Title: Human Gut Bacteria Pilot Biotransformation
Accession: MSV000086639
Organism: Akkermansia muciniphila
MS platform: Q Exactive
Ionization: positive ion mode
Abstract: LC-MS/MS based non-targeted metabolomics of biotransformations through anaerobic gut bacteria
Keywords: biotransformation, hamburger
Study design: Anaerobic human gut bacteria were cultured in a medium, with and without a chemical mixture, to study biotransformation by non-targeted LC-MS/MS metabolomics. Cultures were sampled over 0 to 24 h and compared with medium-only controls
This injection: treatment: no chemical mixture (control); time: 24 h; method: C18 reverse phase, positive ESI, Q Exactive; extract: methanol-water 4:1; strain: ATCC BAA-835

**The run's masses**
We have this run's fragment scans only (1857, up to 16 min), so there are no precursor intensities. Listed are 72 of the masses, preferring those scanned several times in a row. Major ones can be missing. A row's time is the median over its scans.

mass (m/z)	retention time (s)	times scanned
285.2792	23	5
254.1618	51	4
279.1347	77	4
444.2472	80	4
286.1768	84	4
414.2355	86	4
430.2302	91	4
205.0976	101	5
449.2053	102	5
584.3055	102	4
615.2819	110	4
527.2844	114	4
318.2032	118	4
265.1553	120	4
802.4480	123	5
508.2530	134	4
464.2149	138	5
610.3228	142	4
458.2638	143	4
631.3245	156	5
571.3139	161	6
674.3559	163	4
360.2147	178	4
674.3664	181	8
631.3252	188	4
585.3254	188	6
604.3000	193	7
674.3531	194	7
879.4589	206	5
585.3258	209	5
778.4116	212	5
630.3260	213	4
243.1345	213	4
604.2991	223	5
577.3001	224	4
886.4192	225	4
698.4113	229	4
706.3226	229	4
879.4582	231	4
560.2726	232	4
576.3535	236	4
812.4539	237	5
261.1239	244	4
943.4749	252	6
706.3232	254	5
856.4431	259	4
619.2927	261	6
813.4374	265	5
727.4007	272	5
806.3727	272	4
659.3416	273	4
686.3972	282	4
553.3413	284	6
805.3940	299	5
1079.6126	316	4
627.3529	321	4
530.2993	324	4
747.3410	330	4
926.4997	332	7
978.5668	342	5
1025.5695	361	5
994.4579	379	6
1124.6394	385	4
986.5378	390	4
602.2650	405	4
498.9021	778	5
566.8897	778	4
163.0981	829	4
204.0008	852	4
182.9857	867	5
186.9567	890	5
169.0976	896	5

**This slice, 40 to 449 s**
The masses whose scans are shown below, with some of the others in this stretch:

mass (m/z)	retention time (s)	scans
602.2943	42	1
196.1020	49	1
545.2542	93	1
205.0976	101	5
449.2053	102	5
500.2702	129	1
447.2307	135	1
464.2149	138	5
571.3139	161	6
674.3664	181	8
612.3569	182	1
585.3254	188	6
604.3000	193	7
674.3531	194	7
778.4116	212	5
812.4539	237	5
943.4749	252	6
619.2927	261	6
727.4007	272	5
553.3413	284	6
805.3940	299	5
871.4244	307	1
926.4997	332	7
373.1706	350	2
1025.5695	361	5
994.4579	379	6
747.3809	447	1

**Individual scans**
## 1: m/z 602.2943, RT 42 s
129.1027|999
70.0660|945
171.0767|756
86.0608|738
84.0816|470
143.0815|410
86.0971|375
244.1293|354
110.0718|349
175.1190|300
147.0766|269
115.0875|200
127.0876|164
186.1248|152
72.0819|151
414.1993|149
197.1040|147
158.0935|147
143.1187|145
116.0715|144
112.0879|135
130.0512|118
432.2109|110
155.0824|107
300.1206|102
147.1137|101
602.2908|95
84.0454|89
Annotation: C23H40N9O10+; most likely C23H39N9O10 as [M+H]+. No structure assigned.
Assigned peaks: 602.2908: C23H40N9O10+ (precursor) | 432.2109: C17H30N5O8+ | 414.1993: C17H28N5O7+ | 244.1293: C10H18N3O4+ | 197.1040: C8H13N4O2+ | 186.1248: C8H16N3O2+ | 175.1190: C6H15N4O2+ | 171.0767: C7H11N2O3+ | 158.0935: C6H12N3O2+ | 155.0824: C7H11N2O2+ | 147.1137: C6H15N2O2+ | 147.0766: C5H11N2O3+ | 143.1187: C7H15N2O+ | 143.0815: C6H11N2O2+ | 130.0512: C5H8NO3+ | 129.1027: C6H13N2O+ | 127.0876: C6H11N2O+ | 116.0715: C5H10NO2+ | 115.0875: C5H11N2O+ | 112.0879: C5H10N3+ | 110.0718: C5H8N3+ | 86.0971: C5H12N+ | 86.0608: C4H8NO+ | 84.0816: C5H10N+ | 84.0454: C4H6NO+ | 72.0819: C4H10N+ | 70.0660: C4H8N+

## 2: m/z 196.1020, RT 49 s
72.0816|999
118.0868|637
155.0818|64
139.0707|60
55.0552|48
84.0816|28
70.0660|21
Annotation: Small ions: 118.0868 C5H12NO2+, 72.0816 C4H10N+.

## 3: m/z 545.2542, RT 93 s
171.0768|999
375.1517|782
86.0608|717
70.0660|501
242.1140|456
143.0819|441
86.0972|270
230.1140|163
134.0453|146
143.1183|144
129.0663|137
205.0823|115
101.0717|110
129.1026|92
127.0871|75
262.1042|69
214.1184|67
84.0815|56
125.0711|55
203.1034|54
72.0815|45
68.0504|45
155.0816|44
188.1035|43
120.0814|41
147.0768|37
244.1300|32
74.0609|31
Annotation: Small ions: 171.0768 C7H11N2O3+, 143.1183 C7H15N2O+, 143.0819 C6H11N2O2+, 129.1026 C6H13N2O+, 129.0663 C5H9N2O2+, 127.0871 C6H11N2O+, 125.0711 C6H9N2O+, 101.0717 C4H9N2O+, 86.0972 C5H12N+, 86.0608 C4H8NO+, 84.0815 C5H10N+, 70.0660 C4H8N+. Commonly read as 86.0972 (leucine or isoleucine immonium), 70.0660 (proline immonium), though other structures fit.

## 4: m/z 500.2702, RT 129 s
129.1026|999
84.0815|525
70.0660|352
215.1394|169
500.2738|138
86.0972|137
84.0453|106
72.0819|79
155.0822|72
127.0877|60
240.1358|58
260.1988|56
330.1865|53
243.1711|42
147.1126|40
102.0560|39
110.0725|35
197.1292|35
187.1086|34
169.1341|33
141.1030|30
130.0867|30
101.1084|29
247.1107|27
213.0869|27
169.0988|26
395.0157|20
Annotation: Tentative composition C22H38N5O8+.
Assigned peaks: 500.2738: C22H38N5O8+ (precursor) | 243.1711: C12H23N2O3+ | 240.1358: C11H18N3O3+ | 215.1394: C10H19N2O3+ | 155.0822: C7H11N2O2+ | 129.1026: C6H13N2O+ | 127.0877: C6H11N2O+ | 86.0972: C5H12N+ | 84.0815: C5H10N+ | 84.0453: C4H6NO+ | 72.0819: C4H10N+ | 70.0660: C4H8N+

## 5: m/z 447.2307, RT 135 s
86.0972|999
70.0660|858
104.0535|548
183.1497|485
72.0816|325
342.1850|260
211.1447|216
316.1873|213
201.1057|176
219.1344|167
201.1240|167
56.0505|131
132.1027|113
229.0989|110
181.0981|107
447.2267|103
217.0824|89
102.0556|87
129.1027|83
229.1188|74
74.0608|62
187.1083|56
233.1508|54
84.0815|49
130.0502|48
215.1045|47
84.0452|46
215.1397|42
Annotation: Tentative composition C19H35N4O6S+. This scan alone may not settle the call.
Assigned peaks: 447.2267: C19H35N4O6S+ (precursor) | 342.1850: C16H28N3O3S+ | 316.1873: C14H26N3O5+ | 233.1508: C10H21N2O4+ | 229.1188: C10H17N2O4+ | 229.0989: C13H13N2O2+ | 219.1344: C9H19N2O4+ | 217.0824: C8H13N2O5+ | 215.1397: C10H19N2O3+ | 211.1447: C11H19N2O2+ | 201.1240: C9H17N2O3+ | 201.1057: C9H17N2OS+ | 187.1083: C8H15N2O3+ | 183.1497: C10H19N2O+ | 181.0981: C9H13N2O2+ | 132.1027: C6H14NO2+ | 130.0502: C5H8NO3+ | 129.1027: C6H13N2O+ | 104.0535: C4H10NS+ | 102.0556: C4H8NO2+ | 86.0972: C5H12N+ | 84.0815: C5H10N+ | 84.0452: C4H6NO+ | 74.0608: C3H8NO+ | 72.0816: C4H10N+ | 70.0660: C4H8N+ | 56.0505: C3H6N+

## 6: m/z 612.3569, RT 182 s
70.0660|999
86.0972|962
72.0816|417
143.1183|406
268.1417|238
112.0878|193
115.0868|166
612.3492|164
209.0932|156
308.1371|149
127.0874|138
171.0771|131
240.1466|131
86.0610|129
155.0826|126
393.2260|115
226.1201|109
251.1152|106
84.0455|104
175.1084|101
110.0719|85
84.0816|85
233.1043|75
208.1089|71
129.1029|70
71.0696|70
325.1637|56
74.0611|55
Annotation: Small ions: 171.0771 C7H11N2O3+, 155.0826 C7H11N2O2+, 143.1183 C7H15N2O+, 129.1029 C6H13N2O+, 127.0874 C6H11N2O+, 115.0868 C5H11N2O+, 110.0719 C5H8N3+, 86.0972 C5H12N+, 84.0816 C5H10N+, 72.0816 C4H10N+. Commonly read as 86.0972 (leucine or isoleucine immonium), though other structures fit.

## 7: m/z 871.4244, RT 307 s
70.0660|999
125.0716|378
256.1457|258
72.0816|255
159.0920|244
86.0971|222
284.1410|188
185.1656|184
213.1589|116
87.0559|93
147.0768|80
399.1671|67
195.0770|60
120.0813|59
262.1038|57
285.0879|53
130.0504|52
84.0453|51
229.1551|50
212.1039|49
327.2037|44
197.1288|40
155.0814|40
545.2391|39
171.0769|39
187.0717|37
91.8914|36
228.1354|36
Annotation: Small ions: 159.0920 C10H11N2+, 147.0768 C5H11N2O3+, 130.0504 C5H8NO3+, 125.0716 C6H9N2O+, 120.0813 C8H10N+, 87.0559 C3H7N2O+, 86.0971 C5H12N+, 72.0816 C4H10N+, 70.0660 C4H8N+. Commonly read as 159.0920 (tryptophan immonium), 86.0971 (leucine or isoleucine immonium), 70.0660 (proline immonium), though other structures fit.

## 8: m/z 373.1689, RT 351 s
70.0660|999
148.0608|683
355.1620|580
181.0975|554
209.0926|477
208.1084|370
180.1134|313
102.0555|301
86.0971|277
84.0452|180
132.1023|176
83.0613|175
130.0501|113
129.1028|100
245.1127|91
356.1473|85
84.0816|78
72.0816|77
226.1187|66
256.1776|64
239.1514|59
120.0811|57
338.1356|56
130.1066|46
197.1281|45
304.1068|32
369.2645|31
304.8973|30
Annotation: Small ions: 132.1023 C6H14NO2+, 130.0501 C5H8NO3+, 129.1028 C6H13N2O+, 120.0811 C8H10N+, 102.0555 C4H8NO2+, 86.0971 C5H12N+, 84.0816 C5H10N+, 84.0452 C4H6NO+, 83.0613 C4H7N2+, 72.0816 C4H10N+, 70.0660 C4H8N+. Commonly read as 86.0971 (leucine or isoleucine immonium), 84.0452 (glutamate or glutamine fragment), 70.0660 (proline immonium), though other structures fit.

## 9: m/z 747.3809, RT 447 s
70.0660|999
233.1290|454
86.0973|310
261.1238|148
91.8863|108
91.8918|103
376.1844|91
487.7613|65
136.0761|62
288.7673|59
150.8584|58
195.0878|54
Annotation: Small ions: 136.0761 C8H10NO+, 86.0973 C5H12N+, 70.0660 C4H8N+. Commonly read as 86.0973 (leucine or isoleucine immonium), 70.0660 (proline immonium), though other structures fit.

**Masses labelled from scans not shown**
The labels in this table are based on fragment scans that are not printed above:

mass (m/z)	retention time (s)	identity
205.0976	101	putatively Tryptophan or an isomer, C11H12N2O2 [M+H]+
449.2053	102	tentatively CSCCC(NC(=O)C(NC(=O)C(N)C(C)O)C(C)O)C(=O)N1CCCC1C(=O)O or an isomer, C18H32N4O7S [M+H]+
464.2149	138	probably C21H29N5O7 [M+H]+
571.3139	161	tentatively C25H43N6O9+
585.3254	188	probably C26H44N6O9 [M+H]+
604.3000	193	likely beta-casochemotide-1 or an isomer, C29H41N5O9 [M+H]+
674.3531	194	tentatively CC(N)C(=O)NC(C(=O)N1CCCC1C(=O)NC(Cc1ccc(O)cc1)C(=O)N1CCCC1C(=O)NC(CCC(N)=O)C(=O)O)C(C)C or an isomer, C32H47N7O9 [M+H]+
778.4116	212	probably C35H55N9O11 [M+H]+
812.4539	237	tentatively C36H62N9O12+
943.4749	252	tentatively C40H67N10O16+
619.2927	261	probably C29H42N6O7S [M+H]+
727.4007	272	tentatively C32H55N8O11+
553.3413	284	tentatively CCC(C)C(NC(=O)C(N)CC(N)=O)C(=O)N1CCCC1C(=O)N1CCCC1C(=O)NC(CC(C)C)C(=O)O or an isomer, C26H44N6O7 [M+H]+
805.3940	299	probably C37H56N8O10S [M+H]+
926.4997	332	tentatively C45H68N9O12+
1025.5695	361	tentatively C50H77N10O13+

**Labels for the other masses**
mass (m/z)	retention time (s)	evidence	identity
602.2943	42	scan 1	probably C23H39N9O10 [M+H]+
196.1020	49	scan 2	unknown
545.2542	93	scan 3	unknown
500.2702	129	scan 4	tentatively C22H38N5O8+
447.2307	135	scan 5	tentatively C19H35N4O6S+
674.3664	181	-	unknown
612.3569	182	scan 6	unknown
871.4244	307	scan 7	unknown
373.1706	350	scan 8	unknown
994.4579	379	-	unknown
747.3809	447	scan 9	unknown